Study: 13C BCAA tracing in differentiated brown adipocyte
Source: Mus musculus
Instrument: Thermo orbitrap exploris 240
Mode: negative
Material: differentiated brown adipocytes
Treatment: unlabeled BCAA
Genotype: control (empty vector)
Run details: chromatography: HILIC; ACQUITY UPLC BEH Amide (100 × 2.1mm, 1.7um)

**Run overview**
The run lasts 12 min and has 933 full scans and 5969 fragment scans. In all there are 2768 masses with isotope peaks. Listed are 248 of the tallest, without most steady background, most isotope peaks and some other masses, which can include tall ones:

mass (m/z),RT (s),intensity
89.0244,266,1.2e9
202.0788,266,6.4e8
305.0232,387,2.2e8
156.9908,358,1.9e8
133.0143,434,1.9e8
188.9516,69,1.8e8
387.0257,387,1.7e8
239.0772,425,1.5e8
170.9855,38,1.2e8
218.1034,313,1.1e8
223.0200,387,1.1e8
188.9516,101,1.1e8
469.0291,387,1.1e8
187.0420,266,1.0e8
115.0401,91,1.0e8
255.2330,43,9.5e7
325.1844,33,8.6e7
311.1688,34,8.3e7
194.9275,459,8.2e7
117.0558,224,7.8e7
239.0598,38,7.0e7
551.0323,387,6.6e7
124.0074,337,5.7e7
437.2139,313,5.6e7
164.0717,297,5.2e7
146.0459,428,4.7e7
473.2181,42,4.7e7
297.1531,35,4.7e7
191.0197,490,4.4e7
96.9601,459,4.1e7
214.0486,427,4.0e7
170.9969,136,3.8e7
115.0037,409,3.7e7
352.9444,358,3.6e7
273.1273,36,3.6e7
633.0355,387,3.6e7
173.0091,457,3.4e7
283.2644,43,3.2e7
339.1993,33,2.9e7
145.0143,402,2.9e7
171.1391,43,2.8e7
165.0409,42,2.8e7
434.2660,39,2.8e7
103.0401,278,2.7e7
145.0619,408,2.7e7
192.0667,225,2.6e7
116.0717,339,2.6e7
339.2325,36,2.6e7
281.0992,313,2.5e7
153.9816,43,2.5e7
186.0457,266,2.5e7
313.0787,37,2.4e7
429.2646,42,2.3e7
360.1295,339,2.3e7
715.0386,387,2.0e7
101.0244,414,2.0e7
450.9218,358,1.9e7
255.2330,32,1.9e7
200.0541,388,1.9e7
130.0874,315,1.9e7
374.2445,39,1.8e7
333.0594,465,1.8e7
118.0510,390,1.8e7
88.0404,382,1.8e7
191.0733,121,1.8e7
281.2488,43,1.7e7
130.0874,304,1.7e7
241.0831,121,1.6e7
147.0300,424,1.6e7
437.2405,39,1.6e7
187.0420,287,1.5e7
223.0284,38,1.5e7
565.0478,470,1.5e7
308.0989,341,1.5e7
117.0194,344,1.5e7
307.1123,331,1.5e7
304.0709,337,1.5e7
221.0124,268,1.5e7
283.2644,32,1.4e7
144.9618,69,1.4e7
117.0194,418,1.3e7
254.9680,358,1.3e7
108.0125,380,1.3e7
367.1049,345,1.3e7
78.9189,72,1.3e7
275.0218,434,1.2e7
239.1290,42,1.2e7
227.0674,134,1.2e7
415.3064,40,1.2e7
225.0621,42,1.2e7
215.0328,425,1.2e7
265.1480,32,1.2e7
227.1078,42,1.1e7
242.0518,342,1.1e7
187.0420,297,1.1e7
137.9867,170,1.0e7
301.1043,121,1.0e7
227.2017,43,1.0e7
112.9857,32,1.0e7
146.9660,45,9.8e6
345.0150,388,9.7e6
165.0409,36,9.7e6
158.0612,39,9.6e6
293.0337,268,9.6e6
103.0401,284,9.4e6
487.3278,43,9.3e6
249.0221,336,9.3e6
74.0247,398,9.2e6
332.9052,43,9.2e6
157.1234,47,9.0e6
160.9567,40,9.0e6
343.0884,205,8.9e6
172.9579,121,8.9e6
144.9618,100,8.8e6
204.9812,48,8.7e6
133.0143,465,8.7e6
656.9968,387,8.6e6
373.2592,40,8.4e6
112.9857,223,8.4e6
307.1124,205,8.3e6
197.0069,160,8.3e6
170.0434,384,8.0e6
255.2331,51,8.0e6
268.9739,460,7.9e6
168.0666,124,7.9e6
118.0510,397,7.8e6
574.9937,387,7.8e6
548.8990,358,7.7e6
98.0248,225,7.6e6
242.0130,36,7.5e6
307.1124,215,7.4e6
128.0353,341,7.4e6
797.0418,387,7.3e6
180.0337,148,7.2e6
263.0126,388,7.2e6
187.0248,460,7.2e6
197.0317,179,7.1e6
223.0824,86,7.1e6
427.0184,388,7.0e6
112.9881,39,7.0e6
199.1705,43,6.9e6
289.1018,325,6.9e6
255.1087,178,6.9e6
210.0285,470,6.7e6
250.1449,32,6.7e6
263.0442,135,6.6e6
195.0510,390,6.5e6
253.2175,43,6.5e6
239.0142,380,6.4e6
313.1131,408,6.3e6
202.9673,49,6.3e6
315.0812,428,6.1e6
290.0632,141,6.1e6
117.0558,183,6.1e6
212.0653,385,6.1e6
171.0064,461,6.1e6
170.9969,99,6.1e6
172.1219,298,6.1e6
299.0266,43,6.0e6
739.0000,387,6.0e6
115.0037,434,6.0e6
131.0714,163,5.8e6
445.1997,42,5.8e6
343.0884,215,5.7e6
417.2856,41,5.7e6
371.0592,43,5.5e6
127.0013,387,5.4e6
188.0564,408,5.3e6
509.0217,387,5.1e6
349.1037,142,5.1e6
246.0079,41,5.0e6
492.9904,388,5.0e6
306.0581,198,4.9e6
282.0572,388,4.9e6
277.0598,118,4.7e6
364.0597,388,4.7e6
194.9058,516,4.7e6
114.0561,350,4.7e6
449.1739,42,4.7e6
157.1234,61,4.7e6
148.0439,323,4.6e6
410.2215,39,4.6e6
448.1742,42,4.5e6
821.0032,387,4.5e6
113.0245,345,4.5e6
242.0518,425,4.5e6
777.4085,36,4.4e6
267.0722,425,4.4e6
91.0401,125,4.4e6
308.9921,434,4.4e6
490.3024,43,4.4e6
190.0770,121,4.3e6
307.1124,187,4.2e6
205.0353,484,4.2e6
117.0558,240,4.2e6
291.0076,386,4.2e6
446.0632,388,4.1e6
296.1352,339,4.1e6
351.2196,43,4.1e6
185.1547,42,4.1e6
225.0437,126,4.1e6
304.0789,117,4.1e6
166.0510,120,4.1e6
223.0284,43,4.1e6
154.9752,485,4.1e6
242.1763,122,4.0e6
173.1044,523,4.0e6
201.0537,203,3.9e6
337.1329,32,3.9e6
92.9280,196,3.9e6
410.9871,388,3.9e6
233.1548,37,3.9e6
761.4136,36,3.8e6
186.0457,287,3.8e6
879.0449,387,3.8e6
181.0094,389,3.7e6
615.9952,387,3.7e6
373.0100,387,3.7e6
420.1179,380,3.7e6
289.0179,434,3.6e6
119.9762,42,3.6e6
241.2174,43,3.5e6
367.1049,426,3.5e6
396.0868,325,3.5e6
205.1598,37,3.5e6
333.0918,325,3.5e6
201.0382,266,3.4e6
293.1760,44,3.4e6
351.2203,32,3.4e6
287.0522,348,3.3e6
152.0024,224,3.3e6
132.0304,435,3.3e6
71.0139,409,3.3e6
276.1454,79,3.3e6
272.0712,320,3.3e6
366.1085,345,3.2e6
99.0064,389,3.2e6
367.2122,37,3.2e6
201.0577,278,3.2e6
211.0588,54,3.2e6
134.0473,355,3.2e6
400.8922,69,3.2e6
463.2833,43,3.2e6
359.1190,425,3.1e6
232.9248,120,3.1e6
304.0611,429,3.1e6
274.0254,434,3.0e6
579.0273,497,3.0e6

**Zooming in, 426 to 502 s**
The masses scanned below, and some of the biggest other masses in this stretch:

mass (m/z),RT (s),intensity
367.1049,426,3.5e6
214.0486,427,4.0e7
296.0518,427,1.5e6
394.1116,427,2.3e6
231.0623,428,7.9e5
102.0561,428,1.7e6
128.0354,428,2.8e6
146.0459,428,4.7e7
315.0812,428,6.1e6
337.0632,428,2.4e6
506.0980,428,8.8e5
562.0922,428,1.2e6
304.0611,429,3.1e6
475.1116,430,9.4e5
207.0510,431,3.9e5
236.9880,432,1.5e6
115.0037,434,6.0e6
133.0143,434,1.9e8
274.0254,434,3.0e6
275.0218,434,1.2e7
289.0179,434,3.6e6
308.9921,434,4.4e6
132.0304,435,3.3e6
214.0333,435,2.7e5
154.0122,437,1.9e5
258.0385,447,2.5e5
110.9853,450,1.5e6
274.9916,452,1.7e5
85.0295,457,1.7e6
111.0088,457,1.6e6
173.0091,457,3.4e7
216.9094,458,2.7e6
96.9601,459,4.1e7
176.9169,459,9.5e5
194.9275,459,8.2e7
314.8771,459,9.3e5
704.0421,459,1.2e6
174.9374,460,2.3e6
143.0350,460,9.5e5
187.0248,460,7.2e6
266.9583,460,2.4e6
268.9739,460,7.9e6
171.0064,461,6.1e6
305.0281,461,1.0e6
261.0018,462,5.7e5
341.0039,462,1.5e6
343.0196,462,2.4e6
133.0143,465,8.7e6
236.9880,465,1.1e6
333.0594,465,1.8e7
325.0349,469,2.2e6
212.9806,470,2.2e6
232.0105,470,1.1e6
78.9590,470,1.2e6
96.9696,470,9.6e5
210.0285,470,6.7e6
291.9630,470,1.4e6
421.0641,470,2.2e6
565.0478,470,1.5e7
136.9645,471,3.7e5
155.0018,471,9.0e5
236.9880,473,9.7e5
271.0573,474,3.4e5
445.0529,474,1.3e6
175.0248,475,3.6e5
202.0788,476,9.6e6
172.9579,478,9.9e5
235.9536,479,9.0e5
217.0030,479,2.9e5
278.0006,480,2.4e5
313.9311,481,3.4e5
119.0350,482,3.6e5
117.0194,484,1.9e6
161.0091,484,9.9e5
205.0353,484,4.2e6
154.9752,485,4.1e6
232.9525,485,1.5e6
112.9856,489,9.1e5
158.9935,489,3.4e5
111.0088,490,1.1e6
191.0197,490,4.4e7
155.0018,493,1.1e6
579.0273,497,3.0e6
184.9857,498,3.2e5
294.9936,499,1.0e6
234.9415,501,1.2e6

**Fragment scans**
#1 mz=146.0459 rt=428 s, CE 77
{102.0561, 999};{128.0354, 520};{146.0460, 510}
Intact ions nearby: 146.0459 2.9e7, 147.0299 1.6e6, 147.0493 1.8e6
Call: glutamic acid, NC(CCC(=O)O)C(=O)O; C5H9NO4, [M-H]-. No standard was run. Class: Carboxylic acids and derivatives.
Chance of each structure for C5H9NO4 [M-H]-: glutamic acid, NC(CCC(=O)O)C(=O)O, p=96% | something else, p=4%
Assigned peaks: m/z 146.0460 C5H8NO4- (precursor) | m/z 128.0354 C5H6NO3- (H2O lost) | m/z 102.0561 C4H8NO2- (CO2 lost)

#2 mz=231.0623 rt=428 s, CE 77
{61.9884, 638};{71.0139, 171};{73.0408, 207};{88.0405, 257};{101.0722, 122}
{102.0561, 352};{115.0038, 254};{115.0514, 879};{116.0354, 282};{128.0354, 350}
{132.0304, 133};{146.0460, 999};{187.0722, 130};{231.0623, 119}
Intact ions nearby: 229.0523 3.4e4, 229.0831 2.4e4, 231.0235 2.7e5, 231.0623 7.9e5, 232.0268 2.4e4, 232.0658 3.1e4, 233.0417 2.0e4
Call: Ion formula C8H11N2O6-; adduct and structure open. Class: Carboxylic acids and derivatives.
Assigned peaks: m/z 231.0623 C8H11N2O6- (precursor) | m/z 187.0722 C7H11N2O4- (CO2 lost) | m/z 146.0460 C5H8NO4- (C3H3NO2 lost) | m/z 132.0304 C4H6NO4- (C4H5NO2 lost) | m/z 128.0354 C5H6NO3- | m/z 116.0354 C4H6NO3- | m/z 115.0514 C4H7N2O2- | m/z 115.0038 C4H3O4- | m/z 102.0561 C4H8NO2- | m/z 101.0722 C4H9N2O- | m/z 88.0405 C3H6NO2- | m/z 73.0408 C2H5N2O- | m/z 71.0139 C3H3O2-

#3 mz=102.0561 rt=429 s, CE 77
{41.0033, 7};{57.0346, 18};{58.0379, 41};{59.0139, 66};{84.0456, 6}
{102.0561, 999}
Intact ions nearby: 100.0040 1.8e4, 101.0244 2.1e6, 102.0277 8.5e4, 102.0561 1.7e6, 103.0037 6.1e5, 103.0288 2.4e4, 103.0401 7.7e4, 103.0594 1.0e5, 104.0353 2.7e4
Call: Appears at about the same time as scan 1, whose fragments include this mass, so it may be a piece broken off in the ion source. Without that clue: Ion C4H8NO2-, likely [M-H]- of C4H9NO2; structure open. Class: Carboxylic acids and derivatives.
Chance of each structure for C4H9NO2 [M-H]-: 3-Aminobutanoic acid, CC(N)CC(=O)O, p=35% | N-methyl-beta-alanine, CNCCC(=O)O, p=4% | gamma-Aminobutyric acid, NCCCC(=O)O, p=3% | something else, p=58%
Assigned peaks: m/z 102.0561 C4H8NO2- (precursor) | m/z 84.0456 C4H6NO- (H2O lost) | m/z 59.0139 C2H3O2- (C2H5N lost) | m/z 57.0346 C3H5O- (CH3NO lost) | m/z 41.0033 C2HO- (C2H7NO lost)

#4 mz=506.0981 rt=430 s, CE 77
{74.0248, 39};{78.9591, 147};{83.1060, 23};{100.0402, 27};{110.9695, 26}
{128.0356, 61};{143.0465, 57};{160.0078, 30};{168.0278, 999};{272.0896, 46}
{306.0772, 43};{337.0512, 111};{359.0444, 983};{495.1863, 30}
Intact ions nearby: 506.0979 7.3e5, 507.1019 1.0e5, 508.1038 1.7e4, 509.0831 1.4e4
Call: Fragments with one fitting formula: 143.0465 C5H7N2O3-, 128.0356 C5H6NO3-. No confident formula. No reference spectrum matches.

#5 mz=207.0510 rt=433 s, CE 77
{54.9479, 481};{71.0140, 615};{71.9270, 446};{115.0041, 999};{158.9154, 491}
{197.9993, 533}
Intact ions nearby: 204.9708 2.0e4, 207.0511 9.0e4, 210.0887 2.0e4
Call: Ion formula C7H11O7-; adduct and structure open. Much of the strong signal is not assigned to this ion.

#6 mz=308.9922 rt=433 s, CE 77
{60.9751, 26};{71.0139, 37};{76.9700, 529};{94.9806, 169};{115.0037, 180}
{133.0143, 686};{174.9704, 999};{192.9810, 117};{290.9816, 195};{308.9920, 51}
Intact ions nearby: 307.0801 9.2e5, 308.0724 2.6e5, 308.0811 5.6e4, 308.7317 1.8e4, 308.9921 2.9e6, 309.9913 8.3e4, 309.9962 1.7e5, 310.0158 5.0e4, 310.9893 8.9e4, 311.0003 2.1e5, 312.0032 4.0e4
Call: Level 4: C9H10O10S | [M-H]-.
Assigned peaks: m/z 308.9920 C9H9O10S- (precursor) | m/z 290.9816 C9H7O9S- (H2O lost) | m/z 192.9810 C5H5O6S- | m/z 174.9704 C5H3O5S- | m/z 133.0143 C4H5O5- | m/z 115.0037 C4H3O4- | m/z 94.9806 CH3O3S- | m/z 76.9700 CHO2S-

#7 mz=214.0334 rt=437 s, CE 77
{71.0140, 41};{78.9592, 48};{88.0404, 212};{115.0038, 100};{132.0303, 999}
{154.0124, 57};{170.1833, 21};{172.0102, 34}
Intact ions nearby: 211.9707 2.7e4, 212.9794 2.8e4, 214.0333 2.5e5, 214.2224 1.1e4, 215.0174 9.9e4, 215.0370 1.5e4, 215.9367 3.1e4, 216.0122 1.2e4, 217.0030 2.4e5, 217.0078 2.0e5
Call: Ion formula C6H9NNaO6-; adduct and structure open. Class: Carboxylic acids and derivatives. This ion alone may not settle the call.
Assigned peaks: m/z 154.0124 C4H5NNaO4- (C2H4O2 lost) | m/z 132.0303 C4H6NO4- (C2H3NaO2 lost) | m/z 115.0038 C4H3O4- (C2H6NNaO2 lost) | m/z 88.0404 C3H6NO2- | m/z 71.0140 C3H3O2-

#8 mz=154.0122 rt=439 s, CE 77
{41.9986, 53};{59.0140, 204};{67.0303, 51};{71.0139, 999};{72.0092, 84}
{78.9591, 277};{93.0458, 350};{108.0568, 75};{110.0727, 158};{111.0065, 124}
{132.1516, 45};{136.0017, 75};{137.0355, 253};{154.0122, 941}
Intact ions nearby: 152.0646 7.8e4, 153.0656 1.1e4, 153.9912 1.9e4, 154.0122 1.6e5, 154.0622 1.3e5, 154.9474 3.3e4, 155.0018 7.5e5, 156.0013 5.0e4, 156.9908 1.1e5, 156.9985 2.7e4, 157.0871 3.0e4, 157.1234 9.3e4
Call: [M+Na-2H]- of C4H7NO4, probably Aspartic acid, NC(CC(=O)O)C(=O)O. Class: Carboxylic acids and derivatives. This ion alone may not settle the call.
Assigned peaks: m/z 154.0122 C4H5NNaO4- (precursor) | m/z 136.0017 C4H3NNaO3- (H2O lost) | m/z 111.0065 C3H4NaO3- (HNCO lost) | m/z 72.0092 C2H2NO2- (C2H3NaO2 lost) | m/z 71.0139 C3H3O2- (CH2NNaO2 lost) | m/z 59.0140 C2H3O2- acetate or sugar cross-ring ion | m/z 41.9986 CNO-

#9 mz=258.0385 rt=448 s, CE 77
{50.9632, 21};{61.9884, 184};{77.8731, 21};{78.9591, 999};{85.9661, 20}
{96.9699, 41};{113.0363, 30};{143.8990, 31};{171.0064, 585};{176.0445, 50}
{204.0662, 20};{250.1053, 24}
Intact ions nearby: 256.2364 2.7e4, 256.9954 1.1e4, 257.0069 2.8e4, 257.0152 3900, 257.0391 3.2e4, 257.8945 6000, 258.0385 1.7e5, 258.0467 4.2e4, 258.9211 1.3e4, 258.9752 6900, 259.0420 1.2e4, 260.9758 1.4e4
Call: Ion formula C6H13NO8P-; adduct and structure open. Class: Glycerophospholipids.
Assigned peaks: m/z 171.0064 C3H8O6P- (C3H5NO2 lost) | m/z 96.9699 H2O4P- | m/z 78.9591 O3P-

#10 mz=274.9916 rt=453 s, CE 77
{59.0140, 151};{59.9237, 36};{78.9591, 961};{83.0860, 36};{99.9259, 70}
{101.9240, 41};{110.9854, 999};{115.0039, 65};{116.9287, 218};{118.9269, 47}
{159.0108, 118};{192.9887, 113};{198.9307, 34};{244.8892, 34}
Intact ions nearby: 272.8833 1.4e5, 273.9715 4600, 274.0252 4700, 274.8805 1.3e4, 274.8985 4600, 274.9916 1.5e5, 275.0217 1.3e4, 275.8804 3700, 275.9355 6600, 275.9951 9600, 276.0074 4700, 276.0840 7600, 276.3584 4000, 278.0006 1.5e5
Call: Reads as inorganic or metal-containing ion.

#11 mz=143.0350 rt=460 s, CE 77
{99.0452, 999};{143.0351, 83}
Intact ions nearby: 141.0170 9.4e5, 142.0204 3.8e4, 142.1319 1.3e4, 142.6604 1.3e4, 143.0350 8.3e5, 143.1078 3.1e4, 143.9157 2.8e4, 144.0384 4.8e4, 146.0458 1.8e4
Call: Ion formula C6H7O4-; adduct and structure open.
Assigned peaks: m/z 143.0351 C6H7O4- (precursor) | m/z 99.0452 C5H7O2- (CO2 lost)

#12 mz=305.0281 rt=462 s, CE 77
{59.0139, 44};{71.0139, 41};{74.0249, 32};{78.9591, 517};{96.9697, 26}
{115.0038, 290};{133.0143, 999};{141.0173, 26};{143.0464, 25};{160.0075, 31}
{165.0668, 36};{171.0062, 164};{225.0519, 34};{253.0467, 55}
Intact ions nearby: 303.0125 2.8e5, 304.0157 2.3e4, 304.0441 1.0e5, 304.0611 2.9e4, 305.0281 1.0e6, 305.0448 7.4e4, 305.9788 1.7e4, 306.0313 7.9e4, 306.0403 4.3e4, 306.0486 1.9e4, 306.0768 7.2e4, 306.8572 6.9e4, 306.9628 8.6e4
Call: Tentative composition C7H14O11P-.
Assigned peaks: m/z 171.0062 C3H8O6P- | m/z 133.0143 C4H5O5- | m/z 115.0038 C4H3O4- | m/z 78.9591 O3P- | m/z 71.0139 C3H3O2- | m/z 59.0139 C2H3O2-

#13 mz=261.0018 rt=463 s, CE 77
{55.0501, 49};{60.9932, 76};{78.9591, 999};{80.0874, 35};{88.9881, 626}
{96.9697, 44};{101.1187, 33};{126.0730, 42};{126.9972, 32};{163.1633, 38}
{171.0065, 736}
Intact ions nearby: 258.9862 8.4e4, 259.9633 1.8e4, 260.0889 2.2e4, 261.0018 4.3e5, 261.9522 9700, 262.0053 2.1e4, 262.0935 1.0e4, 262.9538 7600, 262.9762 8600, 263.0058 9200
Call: Tentative composition C5H10O10P-.
Assigned peaks: m/z 171.0065 C3H8O6P- (C2H2O4 lost) | m/z 96.9697 H2O4P- | m/z 88.9881 C2HO4- | m/z 78.9591 O3P- | m/z 60.9932 CHO3-

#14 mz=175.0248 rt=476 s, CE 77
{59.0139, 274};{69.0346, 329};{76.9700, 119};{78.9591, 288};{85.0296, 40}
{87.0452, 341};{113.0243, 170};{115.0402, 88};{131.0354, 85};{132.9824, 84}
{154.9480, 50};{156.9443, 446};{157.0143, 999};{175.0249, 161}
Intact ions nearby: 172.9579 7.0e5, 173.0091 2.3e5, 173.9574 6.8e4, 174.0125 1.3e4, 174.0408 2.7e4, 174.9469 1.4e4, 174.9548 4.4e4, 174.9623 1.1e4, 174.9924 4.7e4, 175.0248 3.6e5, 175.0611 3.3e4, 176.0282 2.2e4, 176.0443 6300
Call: Ion formula C6H7O6-; adduct and structure open. Class: Carboxylic acids and derivatives.
Assigned peaks: m/z 175.0249 C6H7O6- (precursor) | m/z 157.0143 C6H5O5- (H2O lost) | m/z 131.0354 C5H7O4- (CO2 lost) | m/z 113.0243 C5H5O3- (CH2O3 lost) | m/z 87.0452 C4H7O2- (C2O4 lost) | m/z 85.0296 C4H5O2- (C2H2O4 lost) | m/z 69.0346 C4H5O- | m/z 59.0139 C2H3O2-

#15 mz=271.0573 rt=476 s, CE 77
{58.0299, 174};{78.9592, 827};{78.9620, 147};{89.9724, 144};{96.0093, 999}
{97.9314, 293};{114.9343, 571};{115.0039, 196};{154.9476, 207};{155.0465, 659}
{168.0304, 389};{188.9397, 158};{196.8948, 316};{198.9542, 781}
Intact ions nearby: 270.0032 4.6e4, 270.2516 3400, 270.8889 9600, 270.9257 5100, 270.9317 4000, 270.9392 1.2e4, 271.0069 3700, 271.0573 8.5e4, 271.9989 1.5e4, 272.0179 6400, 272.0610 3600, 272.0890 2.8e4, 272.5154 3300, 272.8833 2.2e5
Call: Ion formula C10H11N2O7-; adduct and structure open. Much of the strong signal is not assigned to this ion.

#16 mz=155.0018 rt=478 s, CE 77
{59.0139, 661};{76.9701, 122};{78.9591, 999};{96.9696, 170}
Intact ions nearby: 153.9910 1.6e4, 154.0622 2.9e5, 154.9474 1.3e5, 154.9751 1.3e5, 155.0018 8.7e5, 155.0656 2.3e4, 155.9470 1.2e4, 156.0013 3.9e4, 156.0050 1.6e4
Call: Reads as inorganic or metal-containing ion.

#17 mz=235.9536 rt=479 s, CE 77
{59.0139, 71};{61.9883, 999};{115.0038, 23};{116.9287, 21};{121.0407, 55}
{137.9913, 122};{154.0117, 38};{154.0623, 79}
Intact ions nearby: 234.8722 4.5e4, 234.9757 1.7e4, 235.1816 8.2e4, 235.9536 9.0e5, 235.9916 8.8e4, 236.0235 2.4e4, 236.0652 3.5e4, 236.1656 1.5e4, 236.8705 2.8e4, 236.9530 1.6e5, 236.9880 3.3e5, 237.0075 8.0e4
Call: No confident formula. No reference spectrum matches.

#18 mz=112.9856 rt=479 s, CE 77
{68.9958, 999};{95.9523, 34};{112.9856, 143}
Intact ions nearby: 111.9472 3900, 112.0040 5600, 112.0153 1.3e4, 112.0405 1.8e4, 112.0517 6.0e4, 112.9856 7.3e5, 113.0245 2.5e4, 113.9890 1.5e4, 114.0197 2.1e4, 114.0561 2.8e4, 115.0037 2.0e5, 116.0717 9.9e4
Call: [M-H]- of C2HF3O2, probably Trifluoroacetic acid, O=C(O)C(F)(F)F. Class: Carboxylic acids and derivatives.
Chance of each structure for C2HF3O2 [M-H]-: Trifluoroacetic acid, O=C(O)C(F)(F)F, p=82% | something else, p=18%
Assigned peaks: m/z 112.9856 C2F3O2- (precursor) | m/z 68.9958 CF3- (CO2 lost)

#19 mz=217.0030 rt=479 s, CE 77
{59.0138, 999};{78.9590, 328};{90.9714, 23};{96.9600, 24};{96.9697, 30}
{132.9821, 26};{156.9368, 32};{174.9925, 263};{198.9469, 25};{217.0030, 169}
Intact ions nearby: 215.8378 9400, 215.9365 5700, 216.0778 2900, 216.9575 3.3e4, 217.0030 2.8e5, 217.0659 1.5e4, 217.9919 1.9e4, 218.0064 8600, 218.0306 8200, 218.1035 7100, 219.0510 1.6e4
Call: Neutral losses: C2H2O to 174.9925. Fragments with one fitting formula: 59.0138 C2H3O2-. Formula candidates: C4H11O6P2-, score 0.34. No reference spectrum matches.

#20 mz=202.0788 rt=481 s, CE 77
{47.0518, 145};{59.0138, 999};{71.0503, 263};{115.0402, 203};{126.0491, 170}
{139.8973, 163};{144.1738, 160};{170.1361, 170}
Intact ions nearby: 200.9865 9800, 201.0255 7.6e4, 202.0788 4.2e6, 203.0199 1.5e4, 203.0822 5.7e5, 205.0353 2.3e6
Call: No confident formula. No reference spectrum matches.

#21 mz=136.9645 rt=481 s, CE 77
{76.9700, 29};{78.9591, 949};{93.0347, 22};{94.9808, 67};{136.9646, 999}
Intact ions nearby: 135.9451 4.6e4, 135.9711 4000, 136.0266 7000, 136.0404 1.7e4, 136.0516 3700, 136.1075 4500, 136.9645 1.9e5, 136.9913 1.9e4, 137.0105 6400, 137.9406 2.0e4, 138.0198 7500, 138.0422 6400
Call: Tentative composition C2H2O5P-.
Chance of each structure for C2H3O5P [M-H]-: O=C1COP(=O)(O)O1 (in silico), p=11% | something else, p=89%
Assigned peaks: m/z 136.9646 C2H2O5P- (precursor) | m/z 78.9591 O3P- (C2H2O2 lost)

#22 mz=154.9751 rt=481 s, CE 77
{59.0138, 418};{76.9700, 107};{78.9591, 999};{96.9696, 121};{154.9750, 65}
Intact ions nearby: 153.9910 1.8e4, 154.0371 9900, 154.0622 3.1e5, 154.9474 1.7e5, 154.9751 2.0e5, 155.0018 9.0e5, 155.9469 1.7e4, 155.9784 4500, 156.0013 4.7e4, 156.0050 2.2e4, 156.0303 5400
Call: [M-H]- of C2H5O6P, probably 2-Phosphoglycolic Acid, O=C(O)COP(=O)(O)O. Class: Organic phosphoric acids and derivatives. The spectrum may be mixed.
Chance of each structure for C2H5O6P [M-H]-: 2-Phosphoglycolic Acid, O=C(O)COP(=O)(O)O, p=81% | something else, p=19%
Assigned peaks: m/z 154.9750 C2H4O6P- (precursor) | m/z 96.9696 H2O4P- dihydrogen phosphate | m/z 78.9591 O3P- metaphosphate | m/z 59.0138 C2H3O2- acetate or sugar cross-ring ion

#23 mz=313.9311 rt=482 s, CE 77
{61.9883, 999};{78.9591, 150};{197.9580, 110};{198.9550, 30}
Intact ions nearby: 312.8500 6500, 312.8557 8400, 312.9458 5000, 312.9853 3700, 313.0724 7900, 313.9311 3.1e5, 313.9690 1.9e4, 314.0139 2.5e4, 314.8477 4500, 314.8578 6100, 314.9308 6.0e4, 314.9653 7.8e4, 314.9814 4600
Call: Formula candidates: C5H5N3O7PS2-, score 0.12. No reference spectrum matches.

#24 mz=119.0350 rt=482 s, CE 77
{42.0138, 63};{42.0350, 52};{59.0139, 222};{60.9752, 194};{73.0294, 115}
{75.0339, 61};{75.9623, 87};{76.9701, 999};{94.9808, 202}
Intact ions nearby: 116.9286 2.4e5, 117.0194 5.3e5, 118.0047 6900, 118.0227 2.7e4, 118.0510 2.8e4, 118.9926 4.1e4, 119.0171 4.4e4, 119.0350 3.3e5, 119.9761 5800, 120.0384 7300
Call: Ion formula C4H7O4-; adduct and structure open.

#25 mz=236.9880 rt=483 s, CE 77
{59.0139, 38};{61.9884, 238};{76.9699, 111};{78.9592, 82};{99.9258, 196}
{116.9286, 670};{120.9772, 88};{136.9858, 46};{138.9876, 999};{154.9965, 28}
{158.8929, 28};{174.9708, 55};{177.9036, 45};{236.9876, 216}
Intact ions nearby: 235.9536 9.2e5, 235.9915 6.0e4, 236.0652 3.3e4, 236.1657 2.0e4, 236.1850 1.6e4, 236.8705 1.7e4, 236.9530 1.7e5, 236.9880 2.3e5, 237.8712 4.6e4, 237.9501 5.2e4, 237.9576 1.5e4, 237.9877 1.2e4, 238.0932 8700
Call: Reads as inorganic or metal-containing ion.

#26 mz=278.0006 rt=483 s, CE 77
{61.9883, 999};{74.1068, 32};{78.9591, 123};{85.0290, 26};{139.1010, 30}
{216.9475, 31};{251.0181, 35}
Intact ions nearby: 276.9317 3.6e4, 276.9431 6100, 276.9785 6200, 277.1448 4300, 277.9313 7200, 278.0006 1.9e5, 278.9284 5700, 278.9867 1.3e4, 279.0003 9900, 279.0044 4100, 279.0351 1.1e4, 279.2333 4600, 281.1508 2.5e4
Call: Formula candidates: C7H9N3O5PS-, score 0.62. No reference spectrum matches.

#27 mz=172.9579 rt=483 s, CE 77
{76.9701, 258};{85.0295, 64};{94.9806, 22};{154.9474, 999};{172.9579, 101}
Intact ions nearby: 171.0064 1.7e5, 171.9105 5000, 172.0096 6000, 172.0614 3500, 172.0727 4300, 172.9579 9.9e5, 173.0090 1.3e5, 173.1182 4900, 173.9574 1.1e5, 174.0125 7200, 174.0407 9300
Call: Neutral losses: H2O to 154.9474. Formula candidates: C5H2ClN2OS-, score 0.23. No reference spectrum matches.

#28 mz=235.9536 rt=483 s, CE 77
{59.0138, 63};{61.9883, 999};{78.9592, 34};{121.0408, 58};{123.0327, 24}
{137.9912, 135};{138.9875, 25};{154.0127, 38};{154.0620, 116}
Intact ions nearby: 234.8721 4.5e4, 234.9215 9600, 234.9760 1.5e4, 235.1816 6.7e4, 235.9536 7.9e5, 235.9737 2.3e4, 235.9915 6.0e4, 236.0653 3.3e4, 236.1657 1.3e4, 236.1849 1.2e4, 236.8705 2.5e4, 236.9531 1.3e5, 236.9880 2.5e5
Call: No confident formula. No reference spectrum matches.

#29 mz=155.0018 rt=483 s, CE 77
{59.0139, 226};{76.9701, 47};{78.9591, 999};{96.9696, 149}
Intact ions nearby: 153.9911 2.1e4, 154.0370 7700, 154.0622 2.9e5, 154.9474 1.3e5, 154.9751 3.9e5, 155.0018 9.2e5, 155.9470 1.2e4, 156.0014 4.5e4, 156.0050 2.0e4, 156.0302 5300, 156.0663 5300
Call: Reads as inorganic or metal-containing ion.

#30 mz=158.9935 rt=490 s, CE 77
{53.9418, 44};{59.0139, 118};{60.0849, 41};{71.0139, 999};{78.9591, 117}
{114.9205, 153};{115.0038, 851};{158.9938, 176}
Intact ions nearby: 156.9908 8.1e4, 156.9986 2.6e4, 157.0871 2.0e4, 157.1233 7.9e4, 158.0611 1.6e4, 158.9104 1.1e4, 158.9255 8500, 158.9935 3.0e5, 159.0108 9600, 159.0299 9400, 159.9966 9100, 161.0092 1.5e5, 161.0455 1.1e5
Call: Ion formula C5H3O6-; adduct and structure open.
Assigned peaks: m/z 158.9938 C5H3O6- (precursor) | m/z 115.0038 C4H3O4- (CO2 lost) | m/z 71.0139 C3H3O2- (C2O4 lost) | m/z 59.0139 C2H3O2- (C3O4 lost)

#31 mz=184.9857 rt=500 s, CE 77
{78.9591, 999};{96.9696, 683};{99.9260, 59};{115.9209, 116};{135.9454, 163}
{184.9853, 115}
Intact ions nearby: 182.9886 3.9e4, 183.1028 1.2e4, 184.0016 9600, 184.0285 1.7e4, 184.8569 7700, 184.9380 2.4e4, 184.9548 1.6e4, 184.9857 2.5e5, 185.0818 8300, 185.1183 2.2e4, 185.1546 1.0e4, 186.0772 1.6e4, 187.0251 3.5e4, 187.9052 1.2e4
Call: Ion formula C3H6O7P-; adduct and structure open.
Assigned peaks: m/z 184.9853 C3H6O7P- (precursor) | m/z 96.9696 H2O4P- (C3H4O3 lost) | m/z 78.9591 O3P-

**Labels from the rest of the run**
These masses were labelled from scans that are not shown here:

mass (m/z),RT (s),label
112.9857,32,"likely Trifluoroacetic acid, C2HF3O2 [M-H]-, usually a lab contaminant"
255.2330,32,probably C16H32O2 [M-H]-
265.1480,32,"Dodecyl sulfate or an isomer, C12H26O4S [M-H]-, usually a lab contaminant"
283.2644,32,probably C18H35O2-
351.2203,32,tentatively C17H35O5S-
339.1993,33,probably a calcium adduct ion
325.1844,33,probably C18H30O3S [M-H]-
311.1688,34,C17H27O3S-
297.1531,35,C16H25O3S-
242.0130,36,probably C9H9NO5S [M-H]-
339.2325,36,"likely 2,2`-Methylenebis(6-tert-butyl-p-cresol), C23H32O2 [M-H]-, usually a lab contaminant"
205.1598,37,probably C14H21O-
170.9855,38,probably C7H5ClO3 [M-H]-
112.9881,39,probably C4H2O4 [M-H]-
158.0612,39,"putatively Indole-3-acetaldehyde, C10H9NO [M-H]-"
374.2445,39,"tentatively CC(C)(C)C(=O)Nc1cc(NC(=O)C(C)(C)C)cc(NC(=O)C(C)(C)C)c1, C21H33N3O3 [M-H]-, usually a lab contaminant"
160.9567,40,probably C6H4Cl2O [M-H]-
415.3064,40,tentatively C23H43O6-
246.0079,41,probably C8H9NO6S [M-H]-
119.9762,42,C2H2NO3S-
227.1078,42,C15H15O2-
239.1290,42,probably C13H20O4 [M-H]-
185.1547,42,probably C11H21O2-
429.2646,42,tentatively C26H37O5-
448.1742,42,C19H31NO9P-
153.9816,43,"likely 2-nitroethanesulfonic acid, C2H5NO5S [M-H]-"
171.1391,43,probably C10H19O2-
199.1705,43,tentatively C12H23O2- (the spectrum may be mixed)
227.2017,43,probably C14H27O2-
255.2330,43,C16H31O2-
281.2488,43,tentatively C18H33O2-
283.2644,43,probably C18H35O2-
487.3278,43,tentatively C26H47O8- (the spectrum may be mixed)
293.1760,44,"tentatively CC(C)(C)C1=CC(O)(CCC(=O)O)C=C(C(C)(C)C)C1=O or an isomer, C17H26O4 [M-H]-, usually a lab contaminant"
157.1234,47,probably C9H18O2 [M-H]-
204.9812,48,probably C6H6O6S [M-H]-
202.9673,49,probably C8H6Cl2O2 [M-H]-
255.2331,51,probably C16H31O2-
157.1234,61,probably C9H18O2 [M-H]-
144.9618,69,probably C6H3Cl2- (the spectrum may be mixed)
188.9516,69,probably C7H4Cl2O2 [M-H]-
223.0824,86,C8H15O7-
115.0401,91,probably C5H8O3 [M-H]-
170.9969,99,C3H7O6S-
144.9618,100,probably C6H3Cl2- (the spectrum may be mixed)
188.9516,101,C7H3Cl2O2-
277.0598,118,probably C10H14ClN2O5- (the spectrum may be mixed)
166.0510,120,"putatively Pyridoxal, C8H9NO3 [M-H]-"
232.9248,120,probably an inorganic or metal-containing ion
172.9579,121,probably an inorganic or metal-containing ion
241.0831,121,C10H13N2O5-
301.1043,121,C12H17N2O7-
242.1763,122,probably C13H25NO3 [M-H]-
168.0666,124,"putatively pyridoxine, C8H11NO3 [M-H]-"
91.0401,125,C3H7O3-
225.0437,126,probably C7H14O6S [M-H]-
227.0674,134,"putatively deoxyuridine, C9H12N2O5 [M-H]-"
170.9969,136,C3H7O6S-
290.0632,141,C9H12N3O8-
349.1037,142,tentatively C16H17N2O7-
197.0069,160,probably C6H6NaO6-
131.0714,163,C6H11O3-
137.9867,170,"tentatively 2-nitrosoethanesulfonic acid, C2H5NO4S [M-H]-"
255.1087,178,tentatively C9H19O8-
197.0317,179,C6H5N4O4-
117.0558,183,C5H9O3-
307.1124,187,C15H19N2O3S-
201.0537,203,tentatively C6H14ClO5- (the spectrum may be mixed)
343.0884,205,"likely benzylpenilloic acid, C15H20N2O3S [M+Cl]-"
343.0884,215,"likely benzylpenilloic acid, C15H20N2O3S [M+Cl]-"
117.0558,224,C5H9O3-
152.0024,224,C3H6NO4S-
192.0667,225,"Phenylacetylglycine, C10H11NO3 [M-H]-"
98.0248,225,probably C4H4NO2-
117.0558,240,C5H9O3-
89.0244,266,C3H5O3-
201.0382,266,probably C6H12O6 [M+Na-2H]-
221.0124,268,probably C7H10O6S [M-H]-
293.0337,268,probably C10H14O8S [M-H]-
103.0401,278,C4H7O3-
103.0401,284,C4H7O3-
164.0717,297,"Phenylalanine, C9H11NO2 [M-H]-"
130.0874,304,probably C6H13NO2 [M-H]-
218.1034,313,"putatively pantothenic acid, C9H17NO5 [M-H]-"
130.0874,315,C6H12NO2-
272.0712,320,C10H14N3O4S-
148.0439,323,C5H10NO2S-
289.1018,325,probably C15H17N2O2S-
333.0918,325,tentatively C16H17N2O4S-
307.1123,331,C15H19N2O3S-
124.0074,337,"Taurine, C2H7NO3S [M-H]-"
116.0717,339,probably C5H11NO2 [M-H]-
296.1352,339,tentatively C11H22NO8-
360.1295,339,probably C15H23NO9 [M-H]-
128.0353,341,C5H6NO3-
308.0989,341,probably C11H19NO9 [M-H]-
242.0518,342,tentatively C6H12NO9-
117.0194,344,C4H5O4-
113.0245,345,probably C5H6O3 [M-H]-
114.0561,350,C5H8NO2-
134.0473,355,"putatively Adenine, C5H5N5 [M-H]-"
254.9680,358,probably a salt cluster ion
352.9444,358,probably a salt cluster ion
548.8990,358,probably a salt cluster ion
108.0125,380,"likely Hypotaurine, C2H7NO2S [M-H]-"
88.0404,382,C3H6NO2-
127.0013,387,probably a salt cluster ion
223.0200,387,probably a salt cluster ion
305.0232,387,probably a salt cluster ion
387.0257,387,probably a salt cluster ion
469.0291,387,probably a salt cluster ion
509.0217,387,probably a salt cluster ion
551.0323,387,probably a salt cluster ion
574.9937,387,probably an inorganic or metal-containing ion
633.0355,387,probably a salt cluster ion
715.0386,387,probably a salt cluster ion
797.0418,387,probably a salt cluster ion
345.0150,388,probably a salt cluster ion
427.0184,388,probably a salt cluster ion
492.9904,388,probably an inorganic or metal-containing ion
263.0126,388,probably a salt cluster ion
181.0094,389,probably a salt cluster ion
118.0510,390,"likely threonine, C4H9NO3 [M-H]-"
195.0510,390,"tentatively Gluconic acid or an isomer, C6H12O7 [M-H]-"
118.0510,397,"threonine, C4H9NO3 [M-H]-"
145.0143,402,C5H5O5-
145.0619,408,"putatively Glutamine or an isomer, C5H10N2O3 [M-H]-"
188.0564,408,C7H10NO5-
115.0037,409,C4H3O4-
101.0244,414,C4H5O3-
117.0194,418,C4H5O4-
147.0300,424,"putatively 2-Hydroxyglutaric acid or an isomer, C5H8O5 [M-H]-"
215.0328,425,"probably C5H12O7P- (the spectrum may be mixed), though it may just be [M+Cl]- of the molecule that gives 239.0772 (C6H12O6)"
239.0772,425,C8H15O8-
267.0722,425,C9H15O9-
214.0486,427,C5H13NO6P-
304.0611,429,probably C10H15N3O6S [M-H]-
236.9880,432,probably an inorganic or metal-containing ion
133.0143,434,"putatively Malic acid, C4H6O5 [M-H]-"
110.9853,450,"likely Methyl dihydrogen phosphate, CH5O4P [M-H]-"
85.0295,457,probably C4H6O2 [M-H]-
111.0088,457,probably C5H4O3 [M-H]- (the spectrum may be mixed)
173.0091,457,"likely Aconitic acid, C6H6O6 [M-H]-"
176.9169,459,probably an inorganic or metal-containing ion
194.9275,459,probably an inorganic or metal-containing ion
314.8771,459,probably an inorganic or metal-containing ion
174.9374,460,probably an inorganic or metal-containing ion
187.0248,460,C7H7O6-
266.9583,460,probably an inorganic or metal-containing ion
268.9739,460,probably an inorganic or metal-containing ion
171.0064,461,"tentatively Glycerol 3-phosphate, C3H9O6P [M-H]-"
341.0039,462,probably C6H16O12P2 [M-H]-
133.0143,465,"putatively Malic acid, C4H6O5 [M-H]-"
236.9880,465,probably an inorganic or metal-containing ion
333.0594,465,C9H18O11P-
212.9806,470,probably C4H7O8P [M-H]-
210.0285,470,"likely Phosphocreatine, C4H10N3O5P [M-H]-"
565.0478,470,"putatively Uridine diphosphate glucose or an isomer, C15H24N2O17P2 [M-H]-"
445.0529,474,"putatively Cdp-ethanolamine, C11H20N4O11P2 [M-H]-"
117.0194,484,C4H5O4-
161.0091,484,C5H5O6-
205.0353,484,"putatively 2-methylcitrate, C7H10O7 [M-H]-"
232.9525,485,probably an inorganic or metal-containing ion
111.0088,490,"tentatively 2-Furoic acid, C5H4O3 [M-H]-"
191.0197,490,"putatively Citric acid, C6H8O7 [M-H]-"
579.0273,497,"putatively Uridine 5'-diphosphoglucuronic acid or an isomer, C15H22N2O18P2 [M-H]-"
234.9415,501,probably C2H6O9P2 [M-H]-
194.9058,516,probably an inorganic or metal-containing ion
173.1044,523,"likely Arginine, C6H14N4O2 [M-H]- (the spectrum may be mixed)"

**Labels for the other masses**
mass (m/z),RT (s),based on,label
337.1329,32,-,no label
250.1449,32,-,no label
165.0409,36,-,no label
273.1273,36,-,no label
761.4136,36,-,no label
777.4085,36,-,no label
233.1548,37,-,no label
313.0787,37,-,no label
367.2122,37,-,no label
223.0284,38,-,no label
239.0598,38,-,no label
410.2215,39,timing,"probably [M+Cl]- of the molecule that gives 374.2445 (C21H33N3O3), usually a lab contaminant"
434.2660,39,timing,"probably [M+CH3COO]- of the molecule that gives 374.2445 (C21H33N3O3), usually a lab contaminant"
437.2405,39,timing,"probably [M+NO3]- of the molecule that gives 374.2445 (C21H33N3O3), usually a lab contaminant"
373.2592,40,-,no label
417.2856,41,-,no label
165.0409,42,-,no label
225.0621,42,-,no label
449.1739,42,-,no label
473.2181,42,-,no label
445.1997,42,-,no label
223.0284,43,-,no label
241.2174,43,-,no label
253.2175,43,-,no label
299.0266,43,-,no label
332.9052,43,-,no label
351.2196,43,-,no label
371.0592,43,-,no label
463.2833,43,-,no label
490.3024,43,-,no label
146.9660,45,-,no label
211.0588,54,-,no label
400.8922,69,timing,probably [2M+Na-2H]- of the molecule that gives 188.9516 (C7H4Cl2O2)
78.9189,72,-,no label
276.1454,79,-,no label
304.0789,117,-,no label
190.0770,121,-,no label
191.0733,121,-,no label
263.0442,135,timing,probably [M+Cl]- of the molecule that gives 227.0674 (putatively deoxyuridine)
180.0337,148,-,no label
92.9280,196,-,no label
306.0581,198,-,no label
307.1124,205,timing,probably [M-H]- of the molecule that gives 343.0884 (likely benzylpenilloic acid)
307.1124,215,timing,probably [M-H]- of the molecule that gives 343.0884 (likely benzylpenilloic acid)
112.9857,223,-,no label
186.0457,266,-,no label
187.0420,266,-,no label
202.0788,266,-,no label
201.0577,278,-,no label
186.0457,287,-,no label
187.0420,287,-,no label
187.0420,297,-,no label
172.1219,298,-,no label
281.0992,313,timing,probably [M+NO3]- of the molecule that gives 218.1034 (putatively pantothenic acid)
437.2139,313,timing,probably [2M-H]- of the molecule that gives 218.1034 (putatively pantothenic acid)
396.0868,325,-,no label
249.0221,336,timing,probably [2M-H]- of the molecule that gives 124.0074 (Taurine)
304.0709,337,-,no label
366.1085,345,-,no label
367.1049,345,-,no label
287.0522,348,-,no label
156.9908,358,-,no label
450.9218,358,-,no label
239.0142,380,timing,probably [2M+Na-2H]- of the molecule that gives 108.0125 (likely Hypotaurine)
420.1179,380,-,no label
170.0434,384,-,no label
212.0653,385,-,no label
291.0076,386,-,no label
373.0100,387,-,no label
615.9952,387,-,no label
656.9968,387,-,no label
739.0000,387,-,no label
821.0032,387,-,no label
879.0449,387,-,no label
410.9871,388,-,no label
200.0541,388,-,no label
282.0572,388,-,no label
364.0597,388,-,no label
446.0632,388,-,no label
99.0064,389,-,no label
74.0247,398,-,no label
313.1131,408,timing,probably [2M+Na-2H]- of the molecule that gives 145.0619 (putatively Glutamine or an isomer)
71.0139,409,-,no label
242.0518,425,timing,probably [M+NO3]- of the molecule that gives 239.0772 (C6H12O6)
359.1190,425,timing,probably [2M-H]- of the molecule that gives 239.0772 (C6H12O6)
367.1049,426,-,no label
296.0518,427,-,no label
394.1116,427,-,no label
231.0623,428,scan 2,C8H11N2O6-
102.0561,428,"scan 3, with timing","C4H8NO2-, probably an in-source fragment of the molecule that gives 146.0459 (glutamic acid)"
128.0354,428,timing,probably [M-H-H2O]- of the molecule that gives 146.0459 (glutamic acid)
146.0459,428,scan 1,"glutamic acid, C5H9NO4 [M-H]-"
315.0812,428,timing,probably [2M+Na-2H]- of the molecule that gives 146.0459 (glutamic acid)
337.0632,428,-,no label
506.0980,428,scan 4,no label
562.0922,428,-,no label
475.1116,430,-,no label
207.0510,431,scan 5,probably C7H11O7- (the spectrum may be mixed)
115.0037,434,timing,probably [M-H-H2O]- of the molecule that gives 133.0143 (putatively Malic acid)
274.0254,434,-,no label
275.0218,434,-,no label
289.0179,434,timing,probably [2M+Na-2H]- of the molecule that gives 133.0143 (putatively Malic acid)
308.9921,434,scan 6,probably C9H10O10S [M-H]-
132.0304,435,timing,probably [M-H]- of the molecule that gives 154.0122 (likely Aspartic acid)
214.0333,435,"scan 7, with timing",probably [M-H+CH3COONa]- of the molecule that gives 154.0122 (likely Aspartic acid)
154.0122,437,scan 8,"likely Aspartic acid, C4H7NO4 [M+Na-2H]-"
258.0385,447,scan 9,C6H13NO8P-
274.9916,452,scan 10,probably an inorganic or metal-containing ion
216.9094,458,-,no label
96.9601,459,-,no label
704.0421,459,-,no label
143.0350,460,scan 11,C6H7O4-
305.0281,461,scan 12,tentatively C7H14O11P-
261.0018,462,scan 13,tentatively C5H10O10P-
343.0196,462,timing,probably [2M-H]- of the molecule that gives 171.0064 (tentatively Glycerol 3-phosphate)
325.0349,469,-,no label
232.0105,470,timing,probably [M+Na-2H]- of the molecule that gives 210.0285 (likely Phosphocreatine)
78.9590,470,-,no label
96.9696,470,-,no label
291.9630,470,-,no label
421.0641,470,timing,probably [2M-H]- of the molecule that gives 210.0285 (likely Phosphocreatine)
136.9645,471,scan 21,tentatively C2H2O5P-
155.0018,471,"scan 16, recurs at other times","probably an inorganic or metal-containing ion (perhaps background, or a peak's tail)"
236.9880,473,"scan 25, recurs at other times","probably an inorganic or metal-containing ion (perhaps background, or a peak's tail)"
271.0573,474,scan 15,probably C10H11N2O7- (the spectrum may be mixed)
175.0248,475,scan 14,C6H7O6-
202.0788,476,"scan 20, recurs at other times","no label (perhaps background, or a peak's tail)"
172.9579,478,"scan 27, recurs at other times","no label (perhaps background, or a peak's tail)"
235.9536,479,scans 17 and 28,no label
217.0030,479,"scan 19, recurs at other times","no label (perhaps background, or a peak's tail)"
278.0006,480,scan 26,no label
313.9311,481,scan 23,no label
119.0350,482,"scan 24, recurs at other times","probably C4H7O4- (perhaps background, or a peak's tail)"
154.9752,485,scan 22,"likely 2-Phosphoglycolic Acid, C2H5O6P [M-H]- (the spectrum may be mixed)"
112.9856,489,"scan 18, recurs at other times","likely Trifluoroacetic acid, C2HF3O2 [M-H]-, usually a lab contaminant (perhaps background, or a peak's tail)"
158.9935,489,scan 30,C5H3O6-
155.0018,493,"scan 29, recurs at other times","probably an inorganic or metal-containing ion (perhaps background, or a peak's tail)"
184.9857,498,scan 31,C3H6O7P-
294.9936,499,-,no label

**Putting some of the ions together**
- At 39 s, 4 masses probably come from one molecule, tentatively CC(C)(C)C(=O)Nc1cc(NC(=O)C(C)(C)C)cc(NC(=O)C(C)(C)C)c1 (C21H33N3O3), usually a lab contaminant: 374.2445 [M-H]-, 434.2660 [M+CH3COO]-, 410.2215 [M+Cl]- and 437.2405 [M+NO3]-.
- At 69 s, 2 masses probably come from one molecule, C7H4Cl2O2: 188.9516 [M-H]- and 400.8922 [2M+Na-2H]-.
- At 134 s, 2 masses probably come from one molecule, putatively deoxyuridine (C9H12N2O5): 227.0674 [M-H]- and 263.0442 [M+Cl]-.
- At 205 s, 2 masses probably come from one molecule, likely benzylpenilloic acid (C15H20N2O3S): 343.0884 [M+Cl]- and 307.1124 [M-H]-.
- At 215 s, 2 masses probably come from one molecule, likely benzylpenilloic acid (C15H20N2O3S): 343.0884 [M+Cl]- and 307.1124 [M-H]-.
- At 313 s, 3 masses probably come from one molecule, putatively pantothenic acid (C9H17NO5): 218.1034 [M-H]-, 281.0992 [M+NO3]- and 437.2139 [2M-H]-.
- At 337 s, 2 masses probably come from one molecule, Taurine (C2H7NO3S): 124.0074 [M-H]- and 249.0221 [2M-H]-.
- At 380 s, 2 masses probably come from one molecule, likely Hypotaurine (C2H7NO2S): 108.0125 [M-H]- and 239.0142 [2M+Na-2H]-.
- At 408 s, 2 masses probably come from one molecule, putatively Glutamine or an isomer (C5H10N2O3): 145.0619 [M-H]- and 313.1131 [2M+Na-2H]-.
- At 425 s, 3 masses probably come from one molecule, C6H12O6: 239.0772 [M+CH3COO]-, 242.0518 [M+NO3]- and 359.1190 [2M-H]-.
- At 428 s, 4 masses probably come from one molecule, glutamic acid (C5H9NO4): 146.0459 [M-H]-, 128.0354 [M-H-H2O]-, 315.0812 [2M+Na-2H]- and 102.0561 fragment.
- At 434 s, 3 masses probably come from one molecule, putatively Malic acid (C4H6O5): 133.0143 [M-H]-, 115.0037 [M-H-H2O]- and 289.0179 [2M+Na-2H]-.
- At 437 s, 3 masses probably come from one molecule, likely Aspartic acid (C4H7NO4): 154.0122 [M+Na-2H]-, 132.0304 [M-H]- and 214.0333 [M-H+CH3COONa]-.
- At 461 s, 2 masses probably come from one molecule, tentatively Glycerol 3-phosphate (C3H9O6P): 171.0064 [M-H]- and 343.0196 [2M-H]-.
- At 470 s, 3 masses probably come from one molecule, likely Phosphocreatine (C4H10N3O5P): 210.0285 [M-H]-, 232.0105 [M+Na-2H]- and 421.0641 [2M-H]-.